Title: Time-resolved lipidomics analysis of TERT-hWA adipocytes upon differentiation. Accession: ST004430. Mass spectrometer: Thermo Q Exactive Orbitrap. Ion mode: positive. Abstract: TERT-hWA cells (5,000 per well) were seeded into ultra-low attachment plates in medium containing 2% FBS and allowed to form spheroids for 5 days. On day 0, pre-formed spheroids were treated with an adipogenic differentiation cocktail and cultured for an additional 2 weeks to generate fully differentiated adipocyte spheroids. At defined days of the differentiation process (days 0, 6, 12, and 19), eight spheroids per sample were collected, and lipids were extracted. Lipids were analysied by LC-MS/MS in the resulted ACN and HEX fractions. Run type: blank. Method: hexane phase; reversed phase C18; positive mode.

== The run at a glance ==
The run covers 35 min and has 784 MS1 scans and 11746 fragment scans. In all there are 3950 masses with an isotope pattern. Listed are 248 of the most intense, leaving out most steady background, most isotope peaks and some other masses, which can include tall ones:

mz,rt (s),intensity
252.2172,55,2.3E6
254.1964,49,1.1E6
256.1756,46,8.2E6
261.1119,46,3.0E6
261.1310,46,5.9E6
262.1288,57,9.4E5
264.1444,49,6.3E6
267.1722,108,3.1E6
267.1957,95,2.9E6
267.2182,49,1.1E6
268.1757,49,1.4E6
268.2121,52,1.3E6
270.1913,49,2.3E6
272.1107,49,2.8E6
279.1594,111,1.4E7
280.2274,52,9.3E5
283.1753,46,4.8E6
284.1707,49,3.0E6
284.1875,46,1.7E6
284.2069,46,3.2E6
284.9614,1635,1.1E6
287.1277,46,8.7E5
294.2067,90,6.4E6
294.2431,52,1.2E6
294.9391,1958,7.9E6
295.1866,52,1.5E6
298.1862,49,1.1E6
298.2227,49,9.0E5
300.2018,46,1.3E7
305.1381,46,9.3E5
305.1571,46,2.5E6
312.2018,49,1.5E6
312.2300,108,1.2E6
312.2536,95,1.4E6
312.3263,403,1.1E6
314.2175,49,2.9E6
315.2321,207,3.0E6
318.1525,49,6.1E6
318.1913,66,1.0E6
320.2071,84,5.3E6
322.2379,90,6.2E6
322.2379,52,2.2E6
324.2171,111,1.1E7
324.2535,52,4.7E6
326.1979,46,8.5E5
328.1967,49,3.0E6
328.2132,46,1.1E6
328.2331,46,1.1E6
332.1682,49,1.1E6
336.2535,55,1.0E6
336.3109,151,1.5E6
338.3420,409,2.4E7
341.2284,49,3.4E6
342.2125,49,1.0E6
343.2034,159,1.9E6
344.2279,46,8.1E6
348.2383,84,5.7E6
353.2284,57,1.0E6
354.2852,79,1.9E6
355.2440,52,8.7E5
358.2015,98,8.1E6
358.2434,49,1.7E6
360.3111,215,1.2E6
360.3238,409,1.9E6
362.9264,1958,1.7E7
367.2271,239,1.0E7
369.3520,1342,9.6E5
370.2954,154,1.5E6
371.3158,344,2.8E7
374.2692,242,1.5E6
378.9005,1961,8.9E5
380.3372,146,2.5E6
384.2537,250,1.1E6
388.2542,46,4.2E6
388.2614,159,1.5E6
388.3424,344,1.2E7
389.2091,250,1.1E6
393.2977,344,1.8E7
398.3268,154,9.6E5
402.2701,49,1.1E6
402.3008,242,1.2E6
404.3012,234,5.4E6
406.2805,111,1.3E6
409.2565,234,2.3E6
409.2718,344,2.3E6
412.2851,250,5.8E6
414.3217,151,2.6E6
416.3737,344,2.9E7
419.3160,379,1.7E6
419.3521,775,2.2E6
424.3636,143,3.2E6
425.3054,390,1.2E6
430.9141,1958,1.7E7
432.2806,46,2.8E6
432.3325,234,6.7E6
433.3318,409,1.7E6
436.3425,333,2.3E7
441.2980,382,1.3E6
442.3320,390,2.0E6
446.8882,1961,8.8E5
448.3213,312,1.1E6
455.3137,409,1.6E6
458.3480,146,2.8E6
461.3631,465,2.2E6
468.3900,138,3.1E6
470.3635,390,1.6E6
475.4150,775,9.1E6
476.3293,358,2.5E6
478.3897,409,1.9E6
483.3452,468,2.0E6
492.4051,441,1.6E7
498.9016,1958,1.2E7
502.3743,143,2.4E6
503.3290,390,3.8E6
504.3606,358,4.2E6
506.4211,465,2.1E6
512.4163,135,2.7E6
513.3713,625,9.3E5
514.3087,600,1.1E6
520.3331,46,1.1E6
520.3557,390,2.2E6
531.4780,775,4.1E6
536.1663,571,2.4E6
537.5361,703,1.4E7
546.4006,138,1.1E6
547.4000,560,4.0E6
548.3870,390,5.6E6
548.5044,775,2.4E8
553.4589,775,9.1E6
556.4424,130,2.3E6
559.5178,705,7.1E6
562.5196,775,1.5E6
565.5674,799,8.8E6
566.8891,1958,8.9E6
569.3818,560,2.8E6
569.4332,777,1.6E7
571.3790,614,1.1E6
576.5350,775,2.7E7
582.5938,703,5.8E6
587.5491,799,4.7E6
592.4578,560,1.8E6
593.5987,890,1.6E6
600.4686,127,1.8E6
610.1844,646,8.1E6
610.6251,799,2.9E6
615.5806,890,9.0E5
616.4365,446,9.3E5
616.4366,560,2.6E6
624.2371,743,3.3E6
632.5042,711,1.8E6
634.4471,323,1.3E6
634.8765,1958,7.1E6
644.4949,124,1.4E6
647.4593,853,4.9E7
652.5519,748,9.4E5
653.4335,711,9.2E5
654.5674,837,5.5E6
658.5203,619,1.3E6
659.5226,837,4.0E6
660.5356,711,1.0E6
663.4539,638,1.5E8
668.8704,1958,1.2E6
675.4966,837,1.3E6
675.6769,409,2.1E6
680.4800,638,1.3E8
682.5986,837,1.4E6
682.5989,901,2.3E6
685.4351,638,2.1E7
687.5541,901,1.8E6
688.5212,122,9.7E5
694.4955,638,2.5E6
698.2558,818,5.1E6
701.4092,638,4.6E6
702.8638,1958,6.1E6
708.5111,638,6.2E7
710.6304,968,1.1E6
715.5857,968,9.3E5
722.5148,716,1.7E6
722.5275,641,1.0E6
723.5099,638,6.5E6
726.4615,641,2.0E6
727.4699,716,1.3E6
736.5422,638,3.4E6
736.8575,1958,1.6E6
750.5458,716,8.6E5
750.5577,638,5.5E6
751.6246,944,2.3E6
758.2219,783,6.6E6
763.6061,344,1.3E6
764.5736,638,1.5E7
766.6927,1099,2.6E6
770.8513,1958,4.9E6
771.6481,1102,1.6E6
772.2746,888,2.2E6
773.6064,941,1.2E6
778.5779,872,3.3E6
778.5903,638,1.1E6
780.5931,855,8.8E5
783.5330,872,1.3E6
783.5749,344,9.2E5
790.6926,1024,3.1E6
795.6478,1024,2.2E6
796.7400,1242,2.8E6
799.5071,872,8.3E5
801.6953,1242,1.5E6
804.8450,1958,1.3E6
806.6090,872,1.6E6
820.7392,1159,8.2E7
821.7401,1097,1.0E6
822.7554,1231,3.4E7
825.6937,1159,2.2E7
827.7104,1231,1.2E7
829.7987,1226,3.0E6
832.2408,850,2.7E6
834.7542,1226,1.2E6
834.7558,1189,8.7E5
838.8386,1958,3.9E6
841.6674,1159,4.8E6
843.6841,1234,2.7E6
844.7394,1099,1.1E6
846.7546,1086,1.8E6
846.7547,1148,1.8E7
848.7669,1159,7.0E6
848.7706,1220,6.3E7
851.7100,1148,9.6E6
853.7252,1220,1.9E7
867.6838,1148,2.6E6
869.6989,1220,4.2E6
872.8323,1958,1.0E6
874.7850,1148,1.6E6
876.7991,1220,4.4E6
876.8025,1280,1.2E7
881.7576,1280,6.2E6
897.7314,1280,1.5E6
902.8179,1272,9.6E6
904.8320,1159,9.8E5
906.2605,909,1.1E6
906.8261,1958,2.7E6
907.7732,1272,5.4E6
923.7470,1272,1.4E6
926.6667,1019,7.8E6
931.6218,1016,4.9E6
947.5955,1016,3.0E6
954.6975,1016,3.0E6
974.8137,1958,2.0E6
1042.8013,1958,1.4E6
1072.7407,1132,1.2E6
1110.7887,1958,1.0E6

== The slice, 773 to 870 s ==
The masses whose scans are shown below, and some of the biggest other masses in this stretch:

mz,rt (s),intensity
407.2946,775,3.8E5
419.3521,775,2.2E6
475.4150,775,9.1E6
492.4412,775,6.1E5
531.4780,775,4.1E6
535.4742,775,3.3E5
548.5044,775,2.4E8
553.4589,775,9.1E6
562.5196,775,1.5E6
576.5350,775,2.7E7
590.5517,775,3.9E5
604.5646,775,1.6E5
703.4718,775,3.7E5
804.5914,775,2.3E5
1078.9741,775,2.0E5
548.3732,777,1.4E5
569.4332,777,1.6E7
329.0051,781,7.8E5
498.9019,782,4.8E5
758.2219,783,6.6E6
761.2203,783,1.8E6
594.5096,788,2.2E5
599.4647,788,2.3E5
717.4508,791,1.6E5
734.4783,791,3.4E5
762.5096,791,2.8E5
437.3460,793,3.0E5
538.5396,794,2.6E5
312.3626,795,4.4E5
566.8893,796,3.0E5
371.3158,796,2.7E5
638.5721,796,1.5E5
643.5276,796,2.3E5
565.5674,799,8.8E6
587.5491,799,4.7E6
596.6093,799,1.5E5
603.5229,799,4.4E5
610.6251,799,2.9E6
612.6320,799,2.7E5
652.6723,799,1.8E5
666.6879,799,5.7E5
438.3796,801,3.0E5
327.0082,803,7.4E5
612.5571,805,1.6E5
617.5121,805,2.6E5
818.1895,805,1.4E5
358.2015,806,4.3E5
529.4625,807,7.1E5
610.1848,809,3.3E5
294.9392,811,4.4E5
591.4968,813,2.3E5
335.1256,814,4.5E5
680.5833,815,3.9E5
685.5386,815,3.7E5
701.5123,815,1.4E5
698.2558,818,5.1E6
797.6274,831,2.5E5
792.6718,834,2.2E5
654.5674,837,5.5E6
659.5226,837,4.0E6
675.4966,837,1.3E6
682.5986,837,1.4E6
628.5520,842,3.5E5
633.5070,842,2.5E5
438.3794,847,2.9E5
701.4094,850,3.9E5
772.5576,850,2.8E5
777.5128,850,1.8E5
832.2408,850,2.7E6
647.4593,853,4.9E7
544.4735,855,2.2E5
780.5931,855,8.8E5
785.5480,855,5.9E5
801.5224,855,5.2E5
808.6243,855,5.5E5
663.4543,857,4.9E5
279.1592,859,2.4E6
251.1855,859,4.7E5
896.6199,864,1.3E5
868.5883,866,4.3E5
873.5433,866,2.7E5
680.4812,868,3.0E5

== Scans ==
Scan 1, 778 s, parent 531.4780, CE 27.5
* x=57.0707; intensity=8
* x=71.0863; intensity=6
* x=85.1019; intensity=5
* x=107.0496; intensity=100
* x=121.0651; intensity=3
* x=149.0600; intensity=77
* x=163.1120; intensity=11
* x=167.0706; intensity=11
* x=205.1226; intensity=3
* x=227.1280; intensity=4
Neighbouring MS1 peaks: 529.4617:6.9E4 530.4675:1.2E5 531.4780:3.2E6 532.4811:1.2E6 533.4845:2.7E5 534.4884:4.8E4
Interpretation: Likely Irganox 1076, CCCCCCCCCCCCCCCCCCOC(=O)CCc1cc(C(C)(C)C)c(O)c(C(C)(C)C)c1 or a close isomer (C35H62O3, [M+H]+). (p = 0.77). Likely class: Fatty Acyls.
Peak assignments:
- 57.0707: C4H9+
- 71.0863: C5H11+
- 85.1019: C6H13+
- 107.0496: C7H7O+
- 149.0600: C9H9O2+
- 163.1120: C11H15O+
- 167.0706: C9H11O3+

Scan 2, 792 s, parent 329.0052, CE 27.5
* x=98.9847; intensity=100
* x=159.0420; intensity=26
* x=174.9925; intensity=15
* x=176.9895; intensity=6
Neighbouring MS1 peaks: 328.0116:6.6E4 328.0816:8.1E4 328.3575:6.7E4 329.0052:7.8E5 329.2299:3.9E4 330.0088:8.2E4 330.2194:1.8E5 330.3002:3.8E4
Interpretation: Tentative composition C9H19Cl3O4P+. The selected precursor is its M+2 isotope peak.

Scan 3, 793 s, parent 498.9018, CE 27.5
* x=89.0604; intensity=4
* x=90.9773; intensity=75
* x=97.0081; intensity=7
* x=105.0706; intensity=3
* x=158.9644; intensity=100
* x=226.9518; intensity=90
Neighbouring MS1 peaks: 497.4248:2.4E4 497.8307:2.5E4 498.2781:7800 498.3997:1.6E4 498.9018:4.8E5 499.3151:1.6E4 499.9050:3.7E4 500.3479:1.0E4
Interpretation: Reads as salt cluster ion. (p = 0.96)

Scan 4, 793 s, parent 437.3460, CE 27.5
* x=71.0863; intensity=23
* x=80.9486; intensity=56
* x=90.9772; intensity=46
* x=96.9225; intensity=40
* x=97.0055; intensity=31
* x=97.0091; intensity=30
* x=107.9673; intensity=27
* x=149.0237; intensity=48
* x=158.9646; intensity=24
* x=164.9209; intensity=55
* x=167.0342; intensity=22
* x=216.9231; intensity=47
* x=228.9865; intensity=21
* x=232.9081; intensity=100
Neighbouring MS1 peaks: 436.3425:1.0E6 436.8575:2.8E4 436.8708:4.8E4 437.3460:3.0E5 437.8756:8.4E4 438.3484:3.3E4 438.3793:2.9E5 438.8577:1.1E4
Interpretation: Ion formula C26H46NO4+; adduct and structure open. The selected precursor is its M+1 isotope peak.

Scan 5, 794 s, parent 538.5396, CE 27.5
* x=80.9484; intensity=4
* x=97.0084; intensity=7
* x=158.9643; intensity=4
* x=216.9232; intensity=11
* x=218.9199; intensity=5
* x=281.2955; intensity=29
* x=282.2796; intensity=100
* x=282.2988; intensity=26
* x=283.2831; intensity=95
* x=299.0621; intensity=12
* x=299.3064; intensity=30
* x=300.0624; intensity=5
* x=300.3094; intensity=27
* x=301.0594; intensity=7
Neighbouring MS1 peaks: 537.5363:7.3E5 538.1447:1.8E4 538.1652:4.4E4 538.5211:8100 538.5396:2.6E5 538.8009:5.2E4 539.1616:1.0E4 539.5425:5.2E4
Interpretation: Ion formula C34H69N2O2+; adduct and structure open. The selected precursor is its M+1 isotope peak.

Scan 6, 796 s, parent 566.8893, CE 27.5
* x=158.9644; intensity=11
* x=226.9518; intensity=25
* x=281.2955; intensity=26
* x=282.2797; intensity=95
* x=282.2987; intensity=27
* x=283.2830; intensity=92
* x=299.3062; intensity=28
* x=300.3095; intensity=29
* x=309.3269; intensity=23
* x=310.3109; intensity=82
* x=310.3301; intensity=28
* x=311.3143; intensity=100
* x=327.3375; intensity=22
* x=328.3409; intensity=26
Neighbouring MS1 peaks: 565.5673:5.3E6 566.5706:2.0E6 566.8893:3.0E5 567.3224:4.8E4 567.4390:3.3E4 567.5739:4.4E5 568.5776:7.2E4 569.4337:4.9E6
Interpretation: Reads as salt cluster ion. A better scan would help confirm this. (p = 0.80) The spectrum may be mixed.

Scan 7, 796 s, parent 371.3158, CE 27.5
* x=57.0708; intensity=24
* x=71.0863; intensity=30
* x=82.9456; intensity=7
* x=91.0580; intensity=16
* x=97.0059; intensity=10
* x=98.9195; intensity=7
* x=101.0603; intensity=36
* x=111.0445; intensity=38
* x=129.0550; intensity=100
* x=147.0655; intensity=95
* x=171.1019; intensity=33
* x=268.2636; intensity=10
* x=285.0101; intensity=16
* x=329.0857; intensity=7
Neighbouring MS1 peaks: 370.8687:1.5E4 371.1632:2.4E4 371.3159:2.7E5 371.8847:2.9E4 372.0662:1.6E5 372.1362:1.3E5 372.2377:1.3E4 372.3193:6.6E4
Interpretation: [M+H]+ of C22H42O4, probably Di(2-ethylhexyl) adipate, CCCCC(CC)COC(=O)CCCCC(=O)OCC(CC)CCCC. (p = 0.86). Likely class: Fatty Acyls.
Peak assignments:
- 57.0708: C4H9+ (piece *CCCC)
- 71.0863: C5H11+
- 101.0603: C5H9O2+
- 111.0445: C6H7O2+
- 129.0550: C6H9O3+
- 147.0655: C6H11O4+
- 171.1019: C9H15O3+
Structure candidates for C22H42O4 [M+H]+, most likely first:
- Di(2-ethylhexyl) adipate, CCCCC(CC)COC(=O)CCCCC(=O)OCC(CC)CCCC: 0.86
- none of these: 0.14

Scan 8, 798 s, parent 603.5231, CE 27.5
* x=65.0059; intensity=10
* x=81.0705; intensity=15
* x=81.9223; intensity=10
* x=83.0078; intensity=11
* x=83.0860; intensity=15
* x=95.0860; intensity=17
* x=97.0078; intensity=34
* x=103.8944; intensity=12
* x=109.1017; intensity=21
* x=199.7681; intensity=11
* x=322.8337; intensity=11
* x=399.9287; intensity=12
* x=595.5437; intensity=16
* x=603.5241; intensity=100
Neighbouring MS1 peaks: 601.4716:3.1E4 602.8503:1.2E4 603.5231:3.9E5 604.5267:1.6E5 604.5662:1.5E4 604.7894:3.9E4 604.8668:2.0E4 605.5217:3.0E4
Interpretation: Ion formula C36H72KN2O2+; adduct and structure open. Another ion of the same compound would help confirm this.

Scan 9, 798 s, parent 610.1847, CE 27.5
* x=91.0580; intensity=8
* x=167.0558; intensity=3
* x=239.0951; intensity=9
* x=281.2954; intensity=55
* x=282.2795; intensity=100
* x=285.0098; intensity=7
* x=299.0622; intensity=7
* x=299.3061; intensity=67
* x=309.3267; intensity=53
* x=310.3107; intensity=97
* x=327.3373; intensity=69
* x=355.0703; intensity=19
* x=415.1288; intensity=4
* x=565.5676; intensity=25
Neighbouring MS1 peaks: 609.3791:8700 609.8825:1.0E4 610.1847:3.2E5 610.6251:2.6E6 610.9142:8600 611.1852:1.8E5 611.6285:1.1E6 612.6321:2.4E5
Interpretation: Reads as siloxane background ion. A better scan would help confirm this. (p = 0.93) The spectrum may be mixed.

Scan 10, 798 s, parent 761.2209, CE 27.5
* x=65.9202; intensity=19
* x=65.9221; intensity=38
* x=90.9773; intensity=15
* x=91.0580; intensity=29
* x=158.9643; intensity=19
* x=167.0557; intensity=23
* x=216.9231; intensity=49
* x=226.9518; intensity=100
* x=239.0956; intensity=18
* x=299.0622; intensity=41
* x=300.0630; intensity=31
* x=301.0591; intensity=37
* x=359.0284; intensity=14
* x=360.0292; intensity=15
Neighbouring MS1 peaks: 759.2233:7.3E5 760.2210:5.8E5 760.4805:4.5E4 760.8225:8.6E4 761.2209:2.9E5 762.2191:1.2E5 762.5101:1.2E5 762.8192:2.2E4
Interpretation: No annotation.

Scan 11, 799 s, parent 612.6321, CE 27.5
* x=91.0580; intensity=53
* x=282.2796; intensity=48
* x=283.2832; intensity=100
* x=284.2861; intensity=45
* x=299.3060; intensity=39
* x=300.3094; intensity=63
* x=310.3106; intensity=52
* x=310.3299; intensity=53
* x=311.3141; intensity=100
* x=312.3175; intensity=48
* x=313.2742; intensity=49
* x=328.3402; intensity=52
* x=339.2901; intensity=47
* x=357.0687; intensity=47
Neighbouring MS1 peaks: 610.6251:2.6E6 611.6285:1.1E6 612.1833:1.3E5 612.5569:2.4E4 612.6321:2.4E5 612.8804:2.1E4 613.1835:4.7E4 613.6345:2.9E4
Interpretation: Not annotated.

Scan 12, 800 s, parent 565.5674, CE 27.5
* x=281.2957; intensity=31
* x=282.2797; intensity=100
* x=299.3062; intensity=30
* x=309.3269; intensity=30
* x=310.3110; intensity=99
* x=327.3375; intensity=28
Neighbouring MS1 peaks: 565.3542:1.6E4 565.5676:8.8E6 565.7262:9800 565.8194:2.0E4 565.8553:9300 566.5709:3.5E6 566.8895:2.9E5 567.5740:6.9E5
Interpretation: Appears at about the same time as scan 8, and together they fit one molecule, C36H72N2O2, as [M+K]+ there and [M+H]+ here. Likely N-[2-(hexadecanoylamino)ethyl]octadecanamide, CCCCCCCCCCCCCCCCCC(=O)NCCNC(=O)CCCCCCCCCCCCCCC or a close isomer (C36H72N2O2, [M+H]+). (p = 0.73). Likely class: Fatty Acyls.
Peak assignments:
- 281.2957: C18H37N2+
- 282.2797: C18H36NO+
- 299.3062: C18H39N2O+
- 309.3269: C20H41N2+
- 310.3110: C20H40NO+
- 327.3375: C20H43N2O+

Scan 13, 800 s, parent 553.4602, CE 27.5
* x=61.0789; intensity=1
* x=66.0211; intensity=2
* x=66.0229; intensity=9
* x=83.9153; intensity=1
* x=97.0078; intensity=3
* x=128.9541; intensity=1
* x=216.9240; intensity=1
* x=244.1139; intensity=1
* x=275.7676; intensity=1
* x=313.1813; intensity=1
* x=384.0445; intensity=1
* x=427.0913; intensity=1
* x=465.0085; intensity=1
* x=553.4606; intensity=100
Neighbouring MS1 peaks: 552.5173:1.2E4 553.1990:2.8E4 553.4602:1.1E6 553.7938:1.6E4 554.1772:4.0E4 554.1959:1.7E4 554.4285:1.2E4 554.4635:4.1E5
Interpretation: This mass peaks at the same time as that of scan 1, and the two masses fit one molecule, C35H62O3, as [M+H]+ there and [M+Na]+ here. That would make the ion C35H62NaO3+.

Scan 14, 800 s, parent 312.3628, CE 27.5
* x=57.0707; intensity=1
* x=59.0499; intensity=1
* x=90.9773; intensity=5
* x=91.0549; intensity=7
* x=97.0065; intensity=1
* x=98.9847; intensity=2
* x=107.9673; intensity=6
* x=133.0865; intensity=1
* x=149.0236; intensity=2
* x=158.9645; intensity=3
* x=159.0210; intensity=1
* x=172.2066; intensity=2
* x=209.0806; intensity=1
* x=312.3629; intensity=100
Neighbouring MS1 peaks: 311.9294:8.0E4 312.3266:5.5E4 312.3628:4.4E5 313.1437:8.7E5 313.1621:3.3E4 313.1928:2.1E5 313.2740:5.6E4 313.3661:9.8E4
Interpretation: Small ions: 172.2066 C11H26N+, 91.0549 C7H7+.

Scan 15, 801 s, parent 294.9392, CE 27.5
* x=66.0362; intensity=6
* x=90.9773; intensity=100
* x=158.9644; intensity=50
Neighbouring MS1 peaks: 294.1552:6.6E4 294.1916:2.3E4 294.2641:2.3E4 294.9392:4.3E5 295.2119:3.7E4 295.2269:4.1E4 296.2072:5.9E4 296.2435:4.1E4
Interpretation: Reads as salt cluster ion. (p = 0.80)

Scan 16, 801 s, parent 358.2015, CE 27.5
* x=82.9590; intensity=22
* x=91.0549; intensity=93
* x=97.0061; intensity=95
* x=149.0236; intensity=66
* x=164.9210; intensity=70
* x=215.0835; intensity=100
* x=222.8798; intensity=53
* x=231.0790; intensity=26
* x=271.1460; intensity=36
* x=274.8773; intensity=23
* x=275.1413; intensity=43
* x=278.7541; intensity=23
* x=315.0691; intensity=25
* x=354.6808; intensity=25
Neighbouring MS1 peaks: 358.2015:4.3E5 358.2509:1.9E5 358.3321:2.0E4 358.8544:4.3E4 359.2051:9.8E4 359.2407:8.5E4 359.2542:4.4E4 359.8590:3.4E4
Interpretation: Tentative composition C21H28NO4+. A better scan would help confirm this. Some main peaks are unassigned, so the spectrum may be mixed.

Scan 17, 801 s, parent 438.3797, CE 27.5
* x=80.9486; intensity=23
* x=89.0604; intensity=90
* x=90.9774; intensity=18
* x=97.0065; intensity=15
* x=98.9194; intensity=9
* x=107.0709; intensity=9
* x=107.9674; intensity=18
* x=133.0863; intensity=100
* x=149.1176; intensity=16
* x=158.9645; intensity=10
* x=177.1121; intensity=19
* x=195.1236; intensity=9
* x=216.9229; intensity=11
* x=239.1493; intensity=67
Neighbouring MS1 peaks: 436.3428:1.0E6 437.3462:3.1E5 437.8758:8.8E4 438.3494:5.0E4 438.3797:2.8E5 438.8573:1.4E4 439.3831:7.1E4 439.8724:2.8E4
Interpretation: Likely formula C23H48O6 ([M+NH4]+, ion C23H52NO6+). (p = 0.89). Likely class: Organooxygen compounds.
Peak assignments:
- 107.0709: C4H11O3+
- 149.1176: C7H17O3+
- 195.1236: C8H19O5+
- 239.1493: C10H23O6+

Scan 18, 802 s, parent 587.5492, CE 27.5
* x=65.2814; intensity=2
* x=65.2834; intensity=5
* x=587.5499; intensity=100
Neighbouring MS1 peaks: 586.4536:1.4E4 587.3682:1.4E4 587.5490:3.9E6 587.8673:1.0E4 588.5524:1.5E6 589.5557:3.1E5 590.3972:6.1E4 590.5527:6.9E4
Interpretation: Appears at about the same time as scan 12, and the two masses fit one molecule, C36H72N2O2, as [M+H]+ there and [M+Na]+ here. So this ion is probably C36H72N2NaO2+.

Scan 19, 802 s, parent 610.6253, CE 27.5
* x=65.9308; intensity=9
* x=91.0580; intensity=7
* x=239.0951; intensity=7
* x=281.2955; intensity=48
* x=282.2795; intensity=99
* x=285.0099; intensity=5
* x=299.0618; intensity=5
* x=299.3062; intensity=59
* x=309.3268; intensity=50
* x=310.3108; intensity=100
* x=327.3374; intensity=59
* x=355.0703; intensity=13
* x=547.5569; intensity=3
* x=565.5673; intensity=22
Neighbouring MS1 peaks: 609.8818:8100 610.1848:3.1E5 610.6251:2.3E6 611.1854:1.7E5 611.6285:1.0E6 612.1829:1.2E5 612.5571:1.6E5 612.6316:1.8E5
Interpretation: Mass differences fit C2H7N to 565.5673. Candidate ion formulas, none certain: C38H80N3O2+ 0.72. If C38H80N3O2+: peaks explained: 565.5673 C36H73N2O2+, 327.3374 C20H43N2O+, 310.3108 C20H40NO+, 309.3268 C20H41N2+, 299.3062 C18H39N2O+, 282.2795 C18H36NO+, 281.2955 C18H37N2+.

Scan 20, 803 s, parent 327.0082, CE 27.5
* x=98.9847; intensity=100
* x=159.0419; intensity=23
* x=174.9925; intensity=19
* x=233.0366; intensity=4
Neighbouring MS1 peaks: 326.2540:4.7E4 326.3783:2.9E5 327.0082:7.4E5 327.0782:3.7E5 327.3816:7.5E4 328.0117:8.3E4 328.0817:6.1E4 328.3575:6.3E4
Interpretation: Tentative composition C9H19Cl3O4P+.

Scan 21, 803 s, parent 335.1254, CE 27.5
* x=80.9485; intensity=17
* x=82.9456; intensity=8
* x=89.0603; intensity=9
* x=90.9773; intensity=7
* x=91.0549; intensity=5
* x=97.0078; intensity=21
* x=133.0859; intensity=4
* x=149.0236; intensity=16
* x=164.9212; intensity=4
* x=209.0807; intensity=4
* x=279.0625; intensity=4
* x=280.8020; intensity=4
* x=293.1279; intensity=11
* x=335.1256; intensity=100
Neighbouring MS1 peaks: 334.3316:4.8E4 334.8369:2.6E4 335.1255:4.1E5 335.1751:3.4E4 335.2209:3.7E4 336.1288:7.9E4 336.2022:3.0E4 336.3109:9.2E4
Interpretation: Ion formula C19H20NaO4+; adduct and structure open. Another ion of the same compound would help confirm this.

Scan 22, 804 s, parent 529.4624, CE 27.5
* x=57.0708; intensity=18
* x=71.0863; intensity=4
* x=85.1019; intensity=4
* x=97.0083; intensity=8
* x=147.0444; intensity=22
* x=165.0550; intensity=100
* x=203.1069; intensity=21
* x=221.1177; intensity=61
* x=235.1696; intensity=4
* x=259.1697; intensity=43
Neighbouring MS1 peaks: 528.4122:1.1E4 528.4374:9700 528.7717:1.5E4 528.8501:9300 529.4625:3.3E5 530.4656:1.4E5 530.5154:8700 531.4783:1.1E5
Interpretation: [M+H]+ of C35H60O3; a weak lead is CCCCCCCCCCCCCCCCCCOC(=O)C=Cc1cc(C(C)(C)C)c(O)c(C(C)(C)C)c1 or something close to it. (p = 0.69). Likely class: Fatty Acyls.
Peak assignments:
- 57.0708: C4H9+
- 71.0863: C5H11+
- 147.0444: C9H7O2+
- 165.0550: C9H9O3+
- 203.1069: C13H15O2+
- 221.1177: C13H17O3+
- 235.1696: C15H23O2+
- 259.1697: C17H23O2+

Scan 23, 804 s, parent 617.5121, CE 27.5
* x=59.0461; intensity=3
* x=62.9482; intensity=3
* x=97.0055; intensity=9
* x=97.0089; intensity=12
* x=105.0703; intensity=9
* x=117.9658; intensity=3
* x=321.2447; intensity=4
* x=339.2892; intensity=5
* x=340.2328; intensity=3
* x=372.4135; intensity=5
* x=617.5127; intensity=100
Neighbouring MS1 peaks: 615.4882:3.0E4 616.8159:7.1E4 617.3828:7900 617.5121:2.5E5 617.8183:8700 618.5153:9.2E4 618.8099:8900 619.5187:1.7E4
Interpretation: Ion formula C37H70NaO5+; adduct and structure open. A better scan would help confirm this.

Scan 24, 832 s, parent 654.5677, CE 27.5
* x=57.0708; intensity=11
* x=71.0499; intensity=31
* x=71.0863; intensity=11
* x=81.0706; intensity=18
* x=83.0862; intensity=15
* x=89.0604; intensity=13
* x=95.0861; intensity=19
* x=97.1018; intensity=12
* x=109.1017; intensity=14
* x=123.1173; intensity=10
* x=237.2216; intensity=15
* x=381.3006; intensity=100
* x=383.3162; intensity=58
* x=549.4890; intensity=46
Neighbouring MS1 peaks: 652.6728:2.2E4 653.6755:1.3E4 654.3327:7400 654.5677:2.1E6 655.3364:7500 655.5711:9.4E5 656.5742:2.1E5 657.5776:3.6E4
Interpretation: Level 3: TG 36:1 | C39H72O6 | [M+NH4]+.
Peak assignments:
- 57.0708: C4H9+
- 71.0499: C4H7O+
- 71.0863: C5H11+
- 81.0706: C6H9+
- 83.0862: C6H11+
- 95.0861: C7H11+
- 97.1018: C7H13+
- 109.1017: C8H13+
- 123.1173: C9H15+
- 237.2216: C16H29O+
- 381.3006: C23H41O4+
- 383.3162: C23H43O4+
- 549.4890: C35H65O4+

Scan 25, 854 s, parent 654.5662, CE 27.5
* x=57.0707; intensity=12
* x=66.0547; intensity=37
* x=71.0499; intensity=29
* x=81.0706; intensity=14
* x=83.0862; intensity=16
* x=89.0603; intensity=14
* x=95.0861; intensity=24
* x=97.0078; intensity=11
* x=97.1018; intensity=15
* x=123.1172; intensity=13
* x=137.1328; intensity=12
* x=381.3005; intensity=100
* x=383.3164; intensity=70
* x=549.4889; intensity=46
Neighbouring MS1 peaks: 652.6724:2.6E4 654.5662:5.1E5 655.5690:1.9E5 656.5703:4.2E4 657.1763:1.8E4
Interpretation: Likely formula C39H72O6 ([M+NH4]+, ion C39H76NO6+). (p = 0.97). Likely class: Glycerolipids.
Peak assignments:
- 57.0707: C4H9+
- 71.0499: C4H7O+
- 81.0706: C6H9+
- 83.0862: C6H11+
- 95.0861: C7H11+
- 97.1018: C7H13+
- 123.1172: C9H15+
- 137.1328: C10H17+
- 381.3005: C23H41O4+
- 383.3164: C23H43O4+
- 549.4889: C35H65O4+

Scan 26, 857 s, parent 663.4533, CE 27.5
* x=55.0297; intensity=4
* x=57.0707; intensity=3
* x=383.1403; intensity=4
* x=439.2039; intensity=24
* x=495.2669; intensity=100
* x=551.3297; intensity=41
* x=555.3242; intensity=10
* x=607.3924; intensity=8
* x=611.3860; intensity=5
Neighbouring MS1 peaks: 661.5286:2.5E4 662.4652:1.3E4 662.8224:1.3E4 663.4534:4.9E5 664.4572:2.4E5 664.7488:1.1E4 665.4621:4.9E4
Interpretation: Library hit: Tris(2,4-di-tert-butylphenyl)phosphate; C42H63O4P; [M+H]+; CC(C)(C)c1ccc(OP(=O)(Oc2ccc(C(C)(C)C)cc2C(C)(C)C)Oc2ccc(C(C)(C)C)cc2C(C)(C)C)c(C(C)(C)C)c1. Class: Organic acids and derivatives / Organic phosphoric acids and derivatives.
Peak assignments:
- 439.2039: C26H32O4P+
- 495.2669: C30H40O4P+
- 551.3297: C34H48O4P+
- 607.3924: C38H56O4P+ loss of C4H8

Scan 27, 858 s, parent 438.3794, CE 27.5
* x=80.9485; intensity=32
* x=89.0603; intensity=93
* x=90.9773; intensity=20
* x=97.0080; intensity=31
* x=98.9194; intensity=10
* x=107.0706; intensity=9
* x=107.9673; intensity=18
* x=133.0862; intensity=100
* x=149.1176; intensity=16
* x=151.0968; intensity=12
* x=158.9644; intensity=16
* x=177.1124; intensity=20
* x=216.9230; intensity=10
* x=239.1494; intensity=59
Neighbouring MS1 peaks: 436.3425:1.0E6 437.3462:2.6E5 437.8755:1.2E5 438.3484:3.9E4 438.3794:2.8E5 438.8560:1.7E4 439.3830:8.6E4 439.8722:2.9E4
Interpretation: Likely formula C23H48O6 ([M+NH4]+, ion C23H52NO6+). (p = 0.90). Likely class: Organooxygen compounds.
Peak assignments:
- 107.0706: C4H11O3+
- 149.1176: C7H17O3+
- 151.0968: C6H15O4+
- 239.1494: C10H23O6+

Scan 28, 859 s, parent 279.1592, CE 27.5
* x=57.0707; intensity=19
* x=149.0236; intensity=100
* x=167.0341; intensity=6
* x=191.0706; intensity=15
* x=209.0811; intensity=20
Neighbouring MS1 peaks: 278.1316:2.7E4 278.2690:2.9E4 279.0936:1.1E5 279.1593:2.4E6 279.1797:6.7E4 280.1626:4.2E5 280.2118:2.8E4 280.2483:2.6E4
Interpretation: Likely formula C16H22O4 ([M+H]+, ion C16H23O4+). (p = 0.96). Likely class: Benzene and substituted derivatives.
Peak assignments:
- 57.0707: C4H9+
- 149.0236: C8H5O3+
- 167.0341: C8H7O4+
- 191.0706: C11H11O3+ loss of C5H12O
- 209.0811: C11H13O4+ loss of C5H10
Structure candidates for C16H22O4 [M+H]+, most likely first:
- 2-O-pentan-2-yl 1-O-propyl benzene-1,2-dicarboxylate, CCCOC(=O)c1ccccc1C(=O)OC(C)CCC: 0.06
- Dibutyl phthalate, CCCCOC(=O)c1ccccc1C(=O)OCCCC: 0.04
- Diisobutyl phthalate, CC(C)COC(=O)c1ccccc1C(=O)OCC(C)C: 0.03
- none of these: 0.87

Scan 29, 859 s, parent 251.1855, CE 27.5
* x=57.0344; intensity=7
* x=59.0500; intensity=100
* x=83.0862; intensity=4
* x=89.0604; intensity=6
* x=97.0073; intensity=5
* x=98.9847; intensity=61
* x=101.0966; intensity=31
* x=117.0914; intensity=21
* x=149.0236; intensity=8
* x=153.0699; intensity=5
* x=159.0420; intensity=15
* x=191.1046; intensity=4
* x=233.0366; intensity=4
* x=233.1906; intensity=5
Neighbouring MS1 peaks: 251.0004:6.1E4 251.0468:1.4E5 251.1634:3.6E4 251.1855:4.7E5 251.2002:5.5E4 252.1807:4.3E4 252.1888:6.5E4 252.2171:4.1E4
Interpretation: Likely formula C12H26O5 ([M+H]+, ion C12H27O5+). (p = 0.98). Likely class: Organooxygen compounds.
Peak assignments:
- 57.0344: C3H5O+
- 59.0500: C3H7O+
- 89.0604: C4H9O2+
- 101.0966: C6H13O+
- 117.0914: C6H13O2+
Structure candidates for C12H26O5 [M+H]+, most likely first:
- Tetrapropylene glycol, CC(O)COC(C)COC(C)COC(C)CO: 0.31
- 1-[2-[2-(2-hydroxypropoxy)propoxy]propoxy]propan-2-ol, CC(O)COCC(C)OCC(C)OCC(C)O: 0.06
- 3-[3-[3-(3-hydroxypropoxy)propoxy]propoxy]propan-1-ol, OCCCOCCCOCCCOCCCO: 0.05
- CC(O)COC(C)COCC(C)OCC(C)O: 0.03
- none of these: 0.55

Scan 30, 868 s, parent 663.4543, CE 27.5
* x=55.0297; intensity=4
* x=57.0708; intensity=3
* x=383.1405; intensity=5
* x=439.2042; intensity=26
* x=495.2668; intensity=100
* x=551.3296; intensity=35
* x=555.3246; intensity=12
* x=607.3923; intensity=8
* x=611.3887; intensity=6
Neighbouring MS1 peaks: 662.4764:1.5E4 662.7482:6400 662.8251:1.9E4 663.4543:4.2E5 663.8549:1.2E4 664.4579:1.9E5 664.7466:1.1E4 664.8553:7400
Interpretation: [M+H]+, C42H63O4P, CC(C)(C)c1ccc(OP(=O)(Oc2ccc(C(C)(C)C)cc2C(C)(C)C)Oc2ccc(C(C)(C)C)cc2C(C)(C)C)c(C(C)(C)C)c1, Tris(2,4-di-tert-butylphenyl)phosphate [level 2]. Class: Organic phosphoric acids and derivatives.
Peak assignments:
- 383.1405: C22H24O4P+
- 439.2042: C26H32O4P+
- 495.2668: C30H40O4P+
- 551.3296: C34H48O4P+
- 607.3923: C38H56O4P+ loss of C4H8

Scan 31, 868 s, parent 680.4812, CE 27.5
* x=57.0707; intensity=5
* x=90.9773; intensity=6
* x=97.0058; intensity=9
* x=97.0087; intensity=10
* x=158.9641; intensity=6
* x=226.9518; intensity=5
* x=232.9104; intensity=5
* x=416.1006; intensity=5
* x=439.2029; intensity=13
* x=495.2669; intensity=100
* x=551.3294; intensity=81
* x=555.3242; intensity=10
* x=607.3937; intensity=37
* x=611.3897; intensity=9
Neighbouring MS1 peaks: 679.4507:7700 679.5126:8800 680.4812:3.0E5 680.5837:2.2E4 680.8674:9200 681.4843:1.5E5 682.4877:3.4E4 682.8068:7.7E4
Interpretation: Ion formula C42H67NO4P+; adduct and structure open. Another ion of the same compound would help confirm this. (p = 0.97).
Peak assignments:
- 57.0707: C4H9+
- 97.0058: CH6O3P+
- 495.2669: C30H40O4P+
- 551.3294: C34H48O4P+
- 607.3937: C38H56O4P+ loss of C4H11N

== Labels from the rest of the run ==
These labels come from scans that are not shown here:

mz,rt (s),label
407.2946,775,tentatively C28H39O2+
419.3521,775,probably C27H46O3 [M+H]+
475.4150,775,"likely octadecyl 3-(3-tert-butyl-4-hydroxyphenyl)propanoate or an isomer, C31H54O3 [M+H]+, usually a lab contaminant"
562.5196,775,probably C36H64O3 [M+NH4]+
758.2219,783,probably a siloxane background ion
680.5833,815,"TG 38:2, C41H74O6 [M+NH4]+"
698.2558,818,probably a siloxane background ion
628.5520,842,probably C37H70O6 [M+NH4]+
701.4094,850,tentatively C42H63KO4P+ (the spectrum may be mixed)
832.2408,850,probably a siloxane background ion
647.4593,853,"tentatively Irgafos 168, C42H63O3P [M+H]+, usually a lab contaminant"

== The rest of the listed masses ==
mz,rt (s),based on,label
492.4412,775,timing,"probably [M+NH4]+ of the molecule that gives 475.4150 (C31H54O3), usually a lab contaminant"
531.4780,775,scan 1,"likely Irganox 1076 or an isomer, C35H62O3 [M+H]+, usually a lab contaminant"
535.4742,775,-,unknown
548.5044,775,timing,"probably [M+NH4]+ of the molecule that gives 531.4780 (likely Irganox 1076 or an isomer), usually a lab contaminant"
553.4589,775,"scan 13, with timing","probably [M+Na]+ of the molecule that gives 531.4780 (likely Irganox 1076 or an isomer), usually a lab contaminant"
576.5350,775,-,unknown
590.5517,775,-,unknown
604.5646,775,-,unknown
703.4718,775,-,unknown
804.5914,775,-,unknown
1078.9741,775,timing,"probably [2M+NH4]+ of the molecule that gives 531.4780 (likely Irganox 1076 or an isomer), usually a lab contaminant"
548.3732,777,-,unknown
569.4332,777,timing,"probably [M+K]+ of the molecule that gives 531.4780 (likely Irganox 1076 or an isomer), usually a lab contaminant"
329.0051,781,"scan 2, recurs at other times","perhaps an isotope peak of C9H19Cl3O4P+ (perhaps background, or a peak's tail)"
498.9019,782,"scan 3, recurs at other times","probably a salt cluster ion (perhaps background, or a peak's tail)"
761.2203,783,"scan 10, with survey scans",probably an isotope peak of 758.2219
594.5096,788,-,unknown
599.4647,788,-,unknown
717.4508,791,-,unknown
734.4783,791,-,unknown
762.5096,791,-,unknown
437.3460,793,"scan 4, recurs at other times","perhaps an isotope peak of C26H46NO4+ (perhaps background, or a peak's tail)"
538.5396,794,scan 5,perhaps an isotope peak of C34H69N2O2+
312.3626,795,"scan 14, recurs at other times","unknown (perhaps background, or a peak's tail)"
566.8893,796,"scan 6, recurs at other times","probably a salt cluster ion (perhaps background, or a peak's tail)"
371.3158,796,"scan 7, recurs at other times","likely Di(2-ethylhexyl) adipate, C22H42O4 [M+H]+, usually a lab contaminant (perhaps background, or a peak's tail)"
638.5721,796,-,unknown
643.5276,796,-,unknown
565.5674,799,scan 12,"likely N-[2-(hexadecanoylamino)ethyl]octadecanamide or an isomer, C36H72N2O2 [M+H]+, usually a lab contaminant"
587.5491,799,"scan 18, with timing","probably [M+Na]+ of the molecule that gives 565.5674 (likely N-[2-(hexadecanoylamino)ethyl]octadecanamide or an isomer), usually a lab contaminant"
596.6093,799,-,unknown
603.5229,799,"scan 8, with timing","probably [M+K]+ of the molecule that gives 565.5674 (likely N-[2-(hexadecanoylamino)ethyl]octadecanamide or an isomer), usually a lab contaminant"
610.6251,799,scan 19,unknown
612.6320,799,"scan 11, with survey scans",probably an isotope peak of 610.6251
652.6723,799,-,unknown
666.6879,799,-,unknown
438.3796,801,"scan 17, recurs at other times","probably C23H48O6 [M+NH4]+ (perhaps background, or a peak's tail)"
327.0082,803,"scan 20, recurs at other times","tentatively C9H19Cl3O4P+ (perhaps background, or a peak's tail)"
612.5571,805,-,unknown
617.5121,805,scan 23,probably C37H70NaO5+
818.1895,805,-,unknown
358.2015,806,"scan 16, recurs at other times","tentatively C21H28NO4+ (the spectrum may be mixed) (perhaps background, or a peak's tail)"
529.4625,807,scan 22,"tentatively CCCCCCCCCCCCCCCCCCOC(=O)C=Cc1cc(C(C)(C)C)c(O)c(C(C)(C)C)c1 or an isomer, C35H60O3 [M+H]+, usually a lab contaminant"
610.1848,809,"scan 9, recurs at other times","probably a siloxane background ion (perhaps background, or a peak's tail)"
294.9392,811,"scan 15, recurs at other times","probably a salt cluster ion (perhaps background, or a peak's tail)"
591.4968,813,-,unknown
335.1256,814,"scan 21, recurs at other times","probably C19H20NaO4+ (perhaps background, or a peak's tail)"
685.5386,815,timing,probably [M+Na]+ of the molecule that gives 680.5833 (TG 38:2)
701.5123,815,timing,probably [M+K]+ of the molecule that gives 680.5833 (TG 38:2)
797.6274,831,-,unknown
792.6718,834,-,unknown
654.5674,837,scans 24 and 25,"TG 36:1, C39H72O6 [M+NH4]+"
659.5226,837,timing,probably [M+Na]+ of the molecule that gives 654.5674 (TG 36:1)
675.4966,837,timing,probably [M+K]+ of the molecule that gives 654.5674 (TG 36:1)
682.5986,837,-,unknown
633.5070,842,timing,probably [M+Na]+ of the molecule that gives 628.5520 (C37H70O6)
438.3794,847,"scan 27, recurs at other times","probably C23H48O6 [M+NH4]+ (perhaps background, or a peak's tail)"
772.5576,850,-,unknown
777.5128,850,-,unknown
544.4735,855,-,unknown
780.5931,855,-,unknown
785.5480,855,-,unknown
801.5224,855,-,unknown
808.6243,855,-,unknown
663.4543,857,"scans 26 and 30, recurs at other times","putatively Tris(2,4-di-tert-butylphenyl)phosphate, C42H63O4P [M+H]+, usually a lab contaminant (perhaps background, or a peak's tail)"
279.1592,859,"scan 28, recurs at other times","probably C16H22O4 [M+H]+ (perhaps background, or a peak's tail)"
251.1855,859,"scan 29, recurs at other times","probably C12H26O5 [M+H]+ (perhaps background, or a peak's tail)"
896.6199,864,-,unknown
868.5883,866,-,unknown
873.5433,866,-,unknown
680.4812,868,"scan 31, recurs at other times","probably C42H67NO4P+ (perhaps background, or a peak's tail)"

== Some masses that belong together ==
- At 775 s, 5 masses probably come from one molecule, likely Irganox 1076 or an isomer (C35H62O3), usually a lab contaminant: 531.4780 [M+H]+, 553.4589 [M+Na]+, 548.5044 [M+NH4]+, 569.4332 [M+K]+ and 1078.9741 [2M+NH4]+.
- At 775 s, 2 masses probably come from one molecule, likely octadecyl 3-(3-tert-butyl-4-hydroxyphenyl)propanoate or an isomer (C31H54O3), usually a lab contaminant: 475.4150 [M+H]+ and 492.4412 [M+NH4]+.
- At 799 s, 3 masses probably come from one molecule, likely N-[2-(hexadecanoylamino)ethyl]octadecanamide or an isomer (C36H72N2O2), usually a lab contaminant: 565.5674 [M+H]+, 587.5491 [M+Na]+ and 603.5229 [M+K]+.
- At 815 s, 3 masses probably come from one molecule, TG 38:2 (C41H74O6): 680.5833 [M+NH4]+, 685.5386 [M+Na]+ and 701.5123 [M+K]+.
- At 837 s, 3 masses probably come from one molecule, TG 36:1 (C39H72O6): 654.5674 [M+NH4]+, 659.5226 [M+Na]+ and 675.4966 [M+K]+.
- At 842 s, 2 masses probably come from one molecule, C37H70O6: 628.5520 [M+NH4]+ and 633.5070 [M+Na]+.